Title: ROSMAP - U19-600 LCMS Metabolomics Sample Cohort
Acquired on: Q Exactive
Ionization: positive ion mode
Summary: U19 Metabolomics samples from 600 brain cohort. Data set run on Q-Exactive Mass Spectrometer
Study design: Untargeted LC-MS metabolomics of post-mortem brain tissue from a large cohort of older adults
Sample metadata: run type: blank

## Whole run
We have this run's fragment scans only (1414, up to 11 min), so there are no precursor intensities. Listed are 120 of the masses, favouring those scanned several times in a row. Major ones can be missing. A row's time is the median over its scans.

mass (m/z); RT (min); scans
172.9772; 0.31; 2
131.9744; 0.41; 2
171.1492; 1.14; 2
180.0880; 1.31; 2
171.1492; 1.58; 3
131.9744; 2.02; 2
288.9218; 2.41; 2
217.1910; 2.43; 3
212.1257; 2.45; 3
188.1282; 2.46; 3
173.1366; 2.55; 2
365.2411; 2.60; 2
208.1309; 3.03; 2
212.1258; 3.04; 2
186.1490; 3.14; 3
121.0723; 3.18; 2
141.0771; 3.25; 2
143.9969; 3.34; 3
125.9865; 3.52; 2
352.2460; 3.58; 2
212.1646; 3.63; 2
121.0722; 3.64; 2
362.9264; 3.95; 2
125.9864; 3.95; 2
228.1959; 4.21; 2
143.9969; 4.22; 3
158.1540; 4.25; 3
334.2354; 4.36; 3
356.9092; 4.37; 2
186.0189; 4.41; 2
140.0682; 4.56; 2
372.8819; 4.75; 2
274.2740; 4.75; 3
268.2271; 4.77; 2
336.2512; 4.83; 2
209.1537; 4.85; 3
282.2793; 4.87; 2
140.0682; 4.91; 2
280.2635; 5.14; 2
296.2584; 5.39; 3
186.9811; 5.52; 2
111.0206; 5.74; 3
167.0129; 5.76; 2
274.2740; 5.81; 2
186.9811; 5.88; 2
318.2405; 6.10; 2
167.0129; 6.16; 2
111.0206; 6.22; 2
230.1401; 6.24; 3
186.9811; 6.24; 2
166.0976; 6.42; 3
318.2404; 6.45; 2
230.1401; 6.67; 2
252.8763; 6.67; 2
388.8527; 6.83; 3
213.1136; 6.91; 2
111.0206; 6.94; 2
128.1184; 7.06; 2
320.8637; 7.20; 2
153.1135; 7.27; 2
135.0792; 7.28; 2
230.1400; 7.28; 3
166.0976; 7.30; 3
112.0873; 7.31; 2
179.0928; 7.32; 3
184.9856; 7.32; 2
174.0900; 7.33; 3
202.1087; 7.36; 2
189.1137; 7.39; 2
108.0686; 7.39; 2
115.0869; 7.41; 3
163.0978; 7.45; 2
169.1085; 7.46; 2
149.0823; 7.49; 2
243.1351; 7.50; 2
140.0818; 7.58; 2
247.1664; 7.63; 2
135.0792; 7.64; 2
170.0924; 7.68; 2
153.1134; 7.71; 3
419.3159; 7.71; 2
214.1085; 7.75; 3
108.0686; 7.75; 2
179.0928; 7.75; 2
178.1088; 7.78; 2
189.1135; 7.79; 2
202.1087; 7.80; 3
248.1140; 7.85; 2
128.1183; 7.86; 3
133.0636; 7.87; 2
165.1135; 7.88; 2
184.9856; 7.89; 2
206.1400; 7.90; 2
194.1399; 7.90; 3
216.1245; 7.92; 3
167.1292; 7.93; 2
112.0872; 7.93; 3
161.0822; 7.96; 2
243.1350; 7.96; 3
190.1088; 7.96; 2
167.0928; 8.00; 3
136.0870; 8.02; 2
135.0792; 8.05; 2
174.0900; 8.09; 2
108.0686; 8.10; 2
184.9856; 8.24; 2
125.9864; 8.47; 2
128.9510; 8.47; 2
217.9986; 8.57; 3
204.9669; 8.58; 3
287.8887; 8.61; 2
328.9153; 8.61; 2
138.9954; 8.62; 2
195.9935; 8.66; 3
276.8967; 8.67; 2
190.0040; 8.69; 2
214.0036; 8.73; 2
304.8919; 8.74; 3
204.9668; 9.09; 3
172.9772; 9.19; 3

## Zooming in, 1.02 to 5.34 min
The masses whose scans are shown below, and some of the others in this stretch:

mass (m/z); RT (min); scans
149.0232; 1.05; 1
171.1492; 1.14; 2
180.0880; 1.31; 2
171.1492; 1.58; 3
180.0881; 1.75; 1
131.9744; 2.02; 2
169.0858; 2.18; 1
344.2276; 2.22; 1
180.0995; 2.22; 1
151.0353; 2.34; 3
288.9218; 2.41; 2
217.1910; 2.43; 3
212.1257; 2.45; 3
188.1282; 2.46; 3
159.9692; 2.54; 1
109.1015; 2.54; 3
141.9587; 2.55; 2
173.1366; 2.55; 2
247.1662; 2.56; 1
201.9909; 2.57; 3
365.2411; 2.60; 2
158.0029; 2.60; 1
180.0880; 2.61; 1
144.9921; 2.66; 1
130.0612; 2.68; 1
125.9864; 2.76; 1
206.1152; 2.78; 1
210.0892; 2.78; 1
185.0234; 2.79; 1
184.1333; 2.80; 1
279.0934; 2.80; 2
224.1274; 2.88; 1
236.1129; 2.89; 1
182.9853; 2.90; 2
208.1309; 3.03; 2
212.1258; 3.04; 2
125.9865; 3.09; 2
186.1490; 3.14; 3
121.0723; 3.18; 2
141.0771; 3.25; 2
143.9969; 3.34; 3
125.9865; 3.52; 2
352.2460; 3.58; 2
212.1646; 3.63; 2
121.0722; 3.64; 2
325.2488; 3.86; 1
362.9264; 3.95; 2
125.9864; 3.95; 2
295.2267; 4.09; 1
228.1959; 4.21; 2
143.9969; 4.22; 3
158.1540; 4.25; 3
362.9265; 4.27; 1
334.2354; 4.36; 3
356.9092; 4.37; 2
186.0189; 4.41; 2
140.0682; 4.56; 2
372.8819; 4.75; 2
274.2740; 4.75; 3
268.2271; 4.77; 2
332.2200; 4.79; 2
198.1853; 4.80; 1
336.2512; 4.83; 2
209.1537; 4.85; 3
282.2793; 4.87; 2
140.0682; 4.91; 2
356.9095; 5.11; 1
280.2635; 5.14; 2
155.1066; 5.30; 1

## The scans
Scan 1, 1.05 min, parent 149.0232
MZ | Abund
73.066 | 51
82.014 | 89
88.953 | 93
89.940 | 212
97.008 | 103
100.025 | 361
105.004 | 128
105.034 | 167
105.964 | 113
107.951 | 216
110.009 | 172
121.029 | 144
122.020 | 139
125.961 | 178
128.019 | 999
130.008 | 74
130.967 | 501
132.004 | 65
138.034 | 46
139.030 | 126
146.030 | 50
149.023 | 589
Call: Precursor loses CO to 121.029, CO2 to 105.034. Formula: undetermined. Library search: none.

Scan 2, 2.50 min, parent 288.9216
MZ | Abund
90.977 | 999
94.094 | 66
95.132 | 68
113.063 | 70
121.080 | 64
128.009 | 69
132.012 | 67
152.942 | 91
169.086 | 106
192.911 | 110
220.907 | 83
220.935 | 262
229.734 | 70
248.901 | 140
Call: Likely inorganic or metal-containing ion.

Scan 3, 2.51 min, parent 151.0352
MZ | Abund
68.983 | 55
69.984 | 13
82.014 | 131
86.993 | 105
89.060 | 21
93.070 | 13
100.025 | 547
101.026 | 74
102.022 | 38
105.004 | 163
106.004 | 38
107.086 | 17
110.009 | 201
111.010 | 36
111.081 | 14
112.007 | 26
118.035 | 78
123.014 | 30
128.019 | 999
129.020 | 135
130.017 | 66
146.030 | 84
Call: Probably not a sample metabolite as such: magnesium adduct ion, MgC5H7N2O2+.

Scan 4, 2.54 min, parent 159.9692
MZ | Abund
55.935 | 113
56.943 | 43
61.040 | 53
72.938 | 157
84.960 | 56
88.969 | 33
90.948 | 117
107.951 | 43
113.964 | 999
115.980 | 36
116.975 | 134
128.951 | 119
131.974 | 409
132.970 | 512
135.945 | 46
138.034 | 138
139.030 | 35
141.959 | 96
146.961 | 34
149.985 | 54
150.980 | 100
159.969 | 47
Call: Likely inorganic or metal-containing ion.

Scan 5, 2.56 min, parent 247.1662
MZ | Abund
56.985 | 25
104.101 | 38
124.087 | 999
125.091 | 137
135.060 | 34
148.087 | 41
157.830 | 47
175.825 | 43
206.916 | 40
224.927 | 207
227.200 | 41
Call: Ion formula probably C11H23N2O4+. A better scan would help confirm this.

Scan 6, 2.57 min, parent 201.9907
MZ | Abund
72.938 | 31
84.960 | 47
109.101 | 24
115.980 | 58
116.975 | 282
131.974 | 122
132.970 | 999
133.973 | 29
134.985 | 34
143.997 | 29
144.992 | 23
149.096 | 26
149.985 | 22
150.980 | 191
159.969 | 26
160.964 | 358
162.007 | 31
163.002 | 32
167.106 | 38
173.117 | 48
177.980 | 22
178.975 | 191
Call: Likely inorganic or metal-containing ion.

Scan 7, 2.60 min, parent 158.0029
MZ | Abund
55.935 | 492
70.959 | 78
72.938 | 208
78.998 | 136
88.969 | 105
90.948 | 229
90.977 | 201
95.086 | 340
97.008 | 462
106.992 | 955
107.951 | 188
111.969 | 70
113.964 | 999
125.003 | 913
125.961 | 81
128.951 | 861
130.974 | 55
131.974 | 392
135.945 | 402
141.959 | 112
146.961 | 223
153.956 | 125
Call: Probably not a sample metabolite as such: iron adduct ion, FeC5H10O2+. A better scan would help confirm this.

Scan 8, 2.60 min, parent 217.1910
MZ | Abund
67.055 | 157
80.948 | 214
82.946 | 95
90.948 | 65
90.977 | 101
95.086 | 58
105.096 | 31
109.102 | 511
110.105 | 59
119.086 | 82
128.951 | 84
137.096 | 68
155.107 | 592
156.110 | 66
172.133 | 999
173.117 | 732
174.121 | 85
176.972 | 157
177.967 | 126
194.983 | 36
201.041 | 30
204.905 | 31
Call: Ion formula probably C11H25N2O2+. This ion alone may not settle the call. Much of the strong signal is not assigned to this ion.

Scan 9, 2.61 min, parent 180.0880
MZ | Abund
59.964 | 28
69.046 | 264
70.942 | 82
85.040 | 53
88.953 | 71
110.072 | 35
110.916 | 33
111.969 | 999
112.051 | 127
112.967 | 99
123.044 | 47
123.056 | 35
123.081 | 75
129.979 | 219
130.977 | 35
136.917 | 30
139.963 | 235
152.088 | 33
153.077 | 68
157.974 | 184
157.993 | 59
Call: By mass alone: 153.077 C6H9N4O+, 123.081 C8H11O+, 112.051 C4H6N3O+, 85.040 C3H5N2O+, 69.046 C3H5N2+. Formula: undetermined. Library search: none.

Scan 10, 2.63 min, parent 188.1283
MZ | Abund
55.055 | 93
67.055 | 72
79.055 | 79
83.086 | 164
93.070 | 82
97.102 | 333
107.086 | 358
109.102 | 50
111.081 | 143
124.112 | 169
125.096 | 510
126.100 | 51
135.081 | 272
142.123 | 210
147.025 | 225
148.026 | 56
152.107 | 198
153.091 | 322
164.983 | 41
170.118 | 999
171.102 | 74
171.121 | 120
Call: Tentatively 9-amino-9-oxononanoic acid, NC(=O)CCCCCCCC(=O)O (C9H17NO3, [M+H]+). Likely class: Fatty Acyls.
Assigned peaks: 55.055 C4H7+; 67.055 C5H7+; 79.055 C6H7+; 83.086 C6H11+; 93.070 C7H9+; 97.102 C7H13+ (C2H5NO3 lost); 107.086 C8H11+; 109.102 C8H13+ (CH5NO3 lost); 111.081 C7H11O+ (C2H7NO2 lost); 124.112 C8H14N+ (CH2O2 + H2O lost); 125.096 C8H13O+ (CH5NO2 lost); 135.081 C9H11O+ (2 H2O + NH3 lost); 142.123 C8H16NO+ (CH2O2 lost); 152.107 C9H14NO+ (2 H2O lost); 153.091 C9H13O2+ (H2O + NH3 lost); 170.118 C9H16NO2+ (H2O lost); 171.102 C9H15O3+ (NH3 lost)
Structure candidates for C9H17NO3 [M+H]+, most likely first: 9-amino-9-oxononanoic acid, NC(=O)CCCCCCCC(=O)O: 0.51; 8-amino-7-oxononanoic acid, CC(N)C(=O)CCCCCC(=O)O: 0.07; 8-amino-2-methyl-8-oxooctanoic acid, CC(CCCCCC(N)=O)C(=O)O: 0.05; not listed: 0.37

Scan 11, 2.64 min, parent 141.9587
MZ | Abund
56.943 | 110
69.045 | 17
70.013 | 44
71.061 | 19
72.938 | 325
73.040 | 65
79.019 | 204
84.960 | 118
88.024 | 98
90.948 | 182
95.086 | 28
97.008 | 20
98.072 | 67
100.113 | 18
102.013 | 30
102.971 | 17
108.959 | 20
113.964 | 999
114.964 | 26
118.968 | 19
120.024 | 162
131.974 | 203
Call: Likely inorganic or metal-containing ion.

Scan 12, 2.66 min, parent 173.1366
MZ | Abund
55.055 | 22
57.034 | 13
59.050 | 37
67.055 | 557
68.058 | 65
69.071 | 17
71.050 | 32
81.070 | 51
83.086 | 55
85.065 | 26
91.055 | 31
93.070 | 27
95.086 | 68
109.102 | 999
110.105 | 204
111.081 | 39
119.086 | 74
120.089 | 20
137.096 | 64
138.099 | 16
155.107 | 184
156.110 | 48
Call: Composition C9H18NO2+; not identified further. What was isolated is the M+1 isotope of that ion.

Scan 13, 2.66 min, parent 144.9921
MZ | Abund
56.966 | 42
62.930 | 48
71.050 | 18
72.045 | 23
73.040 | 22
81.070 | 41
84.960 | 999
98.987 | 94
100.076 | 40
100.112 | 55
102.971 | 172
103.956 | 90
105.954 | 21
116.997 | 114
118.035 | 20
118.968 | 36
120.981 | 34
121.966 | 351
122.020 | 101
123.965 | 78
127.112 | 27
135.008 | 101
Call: Likely inorganic or metal-containing ion.

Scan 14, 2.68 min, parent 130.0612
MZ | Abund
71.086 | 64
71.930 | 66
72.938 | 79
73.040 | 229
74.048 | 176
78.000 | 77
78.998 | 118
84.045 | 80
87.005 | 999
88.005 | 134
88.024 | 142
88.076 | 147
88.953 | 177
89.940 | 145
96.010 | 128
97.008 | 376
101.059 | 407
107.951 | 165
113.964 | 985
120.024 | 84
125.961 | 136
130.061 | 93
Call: Ion formula probably C4H8N3O2+. This spectrum alone may not be enough to confirm it. Much of the strong signal is not assigned to this ion.

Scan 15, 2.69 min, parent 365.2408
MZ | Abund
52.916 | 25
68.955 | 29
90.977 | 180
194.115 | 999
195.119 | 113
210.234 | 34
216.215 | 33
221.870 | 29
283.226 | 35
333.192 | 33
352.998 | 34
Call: Ion formula probably C18H34N2NaO4+.
Assigned peaks: 194.115 C9H17NNaO2+

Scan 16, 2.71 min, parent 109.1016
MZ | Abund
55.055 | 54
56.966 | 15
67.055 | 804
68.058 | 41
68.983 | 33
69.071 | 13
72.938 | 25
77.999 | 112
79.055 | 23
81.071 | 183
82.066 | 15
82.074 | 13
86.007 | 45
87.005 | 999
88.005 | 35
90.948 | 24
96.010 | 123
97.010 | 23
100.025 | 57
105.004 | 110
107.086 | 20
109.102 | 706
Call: Composition C8H13+; not identified further. A better scan would help confirm this.

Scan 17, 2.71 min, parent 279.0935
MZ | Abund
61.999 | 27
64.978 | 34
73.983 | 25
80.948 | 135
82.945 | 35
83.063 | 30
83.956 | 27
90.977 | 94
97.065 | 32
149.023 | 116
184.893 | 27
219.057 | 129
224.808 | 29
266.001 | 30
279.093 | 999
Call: Composition C18H16OP+; not identified further. A better scan would help confirm this.

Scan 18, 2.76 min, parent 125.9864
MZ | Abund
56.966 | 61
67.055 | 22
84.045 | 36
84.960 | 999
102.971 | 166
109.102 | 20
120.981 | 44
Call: Probably not a sample metabolite as such: calcium adduct ion, CaC3H4NO2+.

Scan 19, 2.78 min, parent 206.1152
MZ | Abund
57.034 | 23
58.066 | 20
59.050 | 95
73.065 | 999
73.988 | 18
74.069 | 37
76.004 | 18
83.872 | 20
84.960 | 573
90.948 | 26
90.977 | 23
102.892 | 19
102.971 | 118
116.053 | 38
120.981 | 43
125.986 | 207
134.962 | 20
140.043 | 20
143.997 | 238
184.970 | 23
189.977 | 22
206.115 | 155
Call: Composition C10H17NNaO2+; not identified further. This ion alone may not settle the call.

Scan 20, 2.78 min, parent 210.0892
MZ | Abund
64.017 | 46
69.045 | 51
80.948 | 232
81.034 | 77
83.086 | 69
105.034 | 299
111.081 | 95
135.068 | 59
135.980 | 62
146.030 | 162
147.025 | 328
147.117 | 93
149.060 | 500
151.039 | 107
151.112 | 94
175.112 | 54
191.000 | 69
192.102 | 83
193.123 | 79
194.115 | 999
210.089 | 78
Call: Composition C9H17KNO2+; not identified further. This ion alone may not settle the call. Much of the strong signal is not assigned to this ion.

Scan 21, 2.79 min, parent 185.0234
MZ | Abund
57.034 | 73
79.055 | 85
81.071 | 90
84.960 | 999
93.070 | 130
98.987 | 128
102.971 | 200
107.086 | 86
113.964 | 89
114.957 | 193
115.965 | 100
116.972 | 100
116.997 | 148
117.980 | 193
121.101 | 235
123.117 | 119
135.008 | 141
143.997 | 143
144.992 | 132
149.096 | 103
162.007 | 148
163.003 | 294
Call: Likely inorganic or metal-containing ion. A better scan would help confirm this.

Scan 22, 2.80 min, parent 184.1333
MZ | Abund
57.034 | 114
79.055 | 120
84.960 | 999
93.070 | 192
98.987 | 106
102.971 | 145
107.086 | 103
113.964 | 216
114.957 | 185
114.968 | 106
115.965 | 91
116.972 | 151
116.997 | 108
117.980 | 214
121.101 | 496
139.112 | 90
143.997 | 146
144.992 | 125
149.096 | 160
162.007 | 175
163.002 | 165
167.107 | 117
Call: Likely formula C10H14O2 ([M+NH4]+, ion C10H18NO2+). Much of the strong signal is not assigned to this ion.

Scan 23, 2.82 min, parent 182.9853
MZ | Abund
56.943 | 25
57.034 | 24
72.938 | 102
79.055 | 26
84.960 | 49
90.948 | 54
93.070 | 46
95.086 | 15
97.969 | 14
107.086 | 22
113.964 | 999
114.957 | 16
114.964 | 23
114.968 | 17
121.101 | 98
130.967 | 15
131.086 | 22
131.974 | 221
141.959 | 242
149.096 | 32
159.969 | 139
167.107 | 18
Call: Likely inorganic or metal-containing ion.

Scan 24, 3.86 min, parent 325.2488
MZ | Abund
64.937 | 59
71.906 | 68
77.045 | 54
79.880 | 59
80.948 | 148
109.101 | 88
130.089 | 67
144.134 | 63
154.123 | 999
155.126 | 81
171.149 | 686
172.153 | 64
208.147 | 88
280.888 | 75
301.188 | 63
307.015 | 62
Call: By mass alone: 109.101 C8H13+. Ranked ion formulas (unconfirmed): C18H33N2O3+ 0.47. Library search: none.

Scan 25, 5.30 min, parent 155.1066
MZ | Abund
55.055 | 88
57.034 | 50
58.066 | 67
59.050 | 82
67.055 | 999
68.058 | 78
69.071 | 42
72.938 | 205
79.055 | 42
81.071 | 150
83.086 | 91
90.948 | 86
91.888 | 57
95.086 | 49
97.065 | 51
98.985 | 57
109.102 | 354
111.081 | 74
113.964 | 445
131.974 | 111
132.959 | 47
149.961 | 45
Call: Likely formula C9H14O2 ([M+H]+, ion C9H15O2+).
Assigned peaks: 55.055 C4H7+; 57.034 C3H5O+ (C6H10O lost); 59.050 C3H7O+ (C6H8O lost); 67.055 C5H7+ (C4H8O2 lost); 69.071 C5H9+ (C4H6O2 lost); 79.055 C6H7+ (C3H8O2 lost); 81.071 C6H9+ (C3H6O2 lost); 83.086 C6H11+ (C3H4O2 lost); 95.086 C7H11+ (C2H4O2 lost); 97.065 C6H9O+ (C3H6O lost); 109.102 C8H13+ (CH2O2 lost); 111.081 C7H11O+ (C2H4O lost)

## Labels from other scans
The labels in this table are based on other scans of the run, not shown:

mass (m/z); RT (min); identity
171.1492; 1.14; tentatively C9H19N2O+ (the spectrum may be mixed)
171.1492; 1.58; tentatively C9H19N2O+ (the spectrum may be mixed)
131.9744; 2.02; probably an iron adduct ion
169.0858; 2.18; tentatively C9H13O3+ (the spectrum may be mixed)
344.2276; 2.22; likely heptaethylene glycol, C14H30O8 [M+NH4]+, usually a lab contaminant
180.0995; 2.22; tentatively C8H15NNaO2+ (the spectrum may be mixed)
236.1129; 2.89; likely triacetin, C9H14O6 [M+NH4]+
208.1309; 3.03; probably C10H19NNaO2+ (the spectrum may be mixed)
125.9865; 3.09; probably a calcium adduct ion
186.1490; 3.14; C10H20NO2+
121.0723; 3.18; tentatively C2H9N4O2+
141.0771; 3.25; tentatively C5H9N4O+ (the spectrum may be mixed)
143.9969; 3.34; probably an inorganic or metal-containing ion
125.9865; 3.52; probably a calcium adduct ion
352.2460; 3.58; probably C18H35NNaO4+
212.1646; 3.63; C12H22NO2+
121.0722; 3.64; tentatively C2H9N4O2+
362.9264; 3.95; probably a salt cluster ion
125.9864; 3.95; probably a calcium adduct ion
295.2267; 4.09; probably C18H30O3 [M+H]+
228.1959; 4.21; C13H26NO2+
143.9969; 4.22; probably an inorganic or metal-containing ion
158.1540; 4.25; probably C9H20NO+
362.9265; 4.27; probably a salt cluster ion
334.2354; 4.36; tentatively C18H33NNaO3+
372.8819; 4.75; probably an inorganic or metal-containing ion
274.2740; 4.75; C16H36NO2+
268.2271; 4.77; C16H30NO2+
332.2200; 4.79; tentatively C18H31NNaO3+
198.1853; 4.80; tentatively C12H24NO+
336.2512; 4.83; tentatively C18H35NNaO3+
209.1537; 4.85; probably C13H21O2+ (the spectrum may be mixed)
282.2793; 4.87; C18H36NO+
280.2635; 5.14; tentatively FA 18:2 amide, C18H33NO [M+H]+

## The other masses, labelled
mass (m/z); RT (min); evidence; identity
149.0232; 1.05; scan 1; unknown
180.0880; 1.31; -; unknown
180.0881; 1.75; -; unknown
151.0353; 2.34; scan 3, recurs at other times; probably a magnesium adduct ion (perhaps background, or a peak's tail)
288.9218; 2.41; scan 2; probably an inorganic or metal-containing ion
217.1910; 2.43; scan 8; tentatively C11H25N2O2+ (the spectrum may be mixed)
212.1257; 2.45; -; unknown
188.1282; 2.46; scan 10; tentatively 9-amino-9-oxononanoic acid, C9H17NO3 [M+H]+
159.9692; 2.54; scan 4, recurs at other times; probably an inorganic or metal-containing ion (perhaps background, or a peak's tail)
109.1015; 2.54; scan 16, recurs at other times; probably C8H13+ (perhaps background, or a peak's tail)
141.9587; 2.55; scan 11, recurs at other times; probably an inorganic or metal-containing ion (perhaps background, or a peak's tail)
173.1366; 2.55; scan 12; perhaps an isotope peak of C9H18NO2+
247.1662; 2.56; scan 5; tentatively C11H23N2O4+
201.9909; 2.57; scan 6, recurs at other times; probably an inorganic or metal-containing ion (perhaps background, or a peak's tail)
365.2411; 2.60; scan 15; tentatively C18H34N2NaO4+
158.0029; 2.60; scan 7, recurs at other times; probably an iron adduct ion (perhaps background, or a peak's tail)
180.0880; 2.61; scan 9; unknown
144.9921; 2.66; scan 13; probably an inorganic or metal-containing ion
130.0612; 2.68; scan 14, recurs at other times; tentatively C4H8N3O2+ (the spectrum may be mixed) (perhaps background, or a peak's tail)
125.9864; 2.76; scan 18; probably a calcium adduct ion
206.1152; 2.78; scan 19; probably C10H17NNaO2+
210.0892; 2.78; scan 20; probably C9H17KNO2+ (the spectrum may be mixed)
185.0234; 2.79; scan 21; probably an inorganic or metal-containing ion
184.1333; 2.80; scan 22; probably C10H14O2 [M+NH4]+ (the spectrum may be mixed)
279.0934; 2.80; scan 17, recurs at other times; probably C18H16OP+ (perhaps background, or a peak's tail)
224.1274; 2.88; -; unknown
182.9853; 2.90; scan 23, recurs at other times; probably an inorganic or metal-containing ion (perhaps background, or a peak's tail)
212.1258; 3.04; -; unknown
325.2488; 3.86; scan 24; unknown
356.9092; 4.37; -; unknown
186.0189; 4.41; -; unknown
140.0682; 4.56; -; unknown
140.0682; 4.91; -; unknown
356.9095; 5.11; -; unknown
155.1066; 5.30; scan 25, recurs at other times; probably C9H14O2 [M+H]+ (perhaps background, or a peak's tail)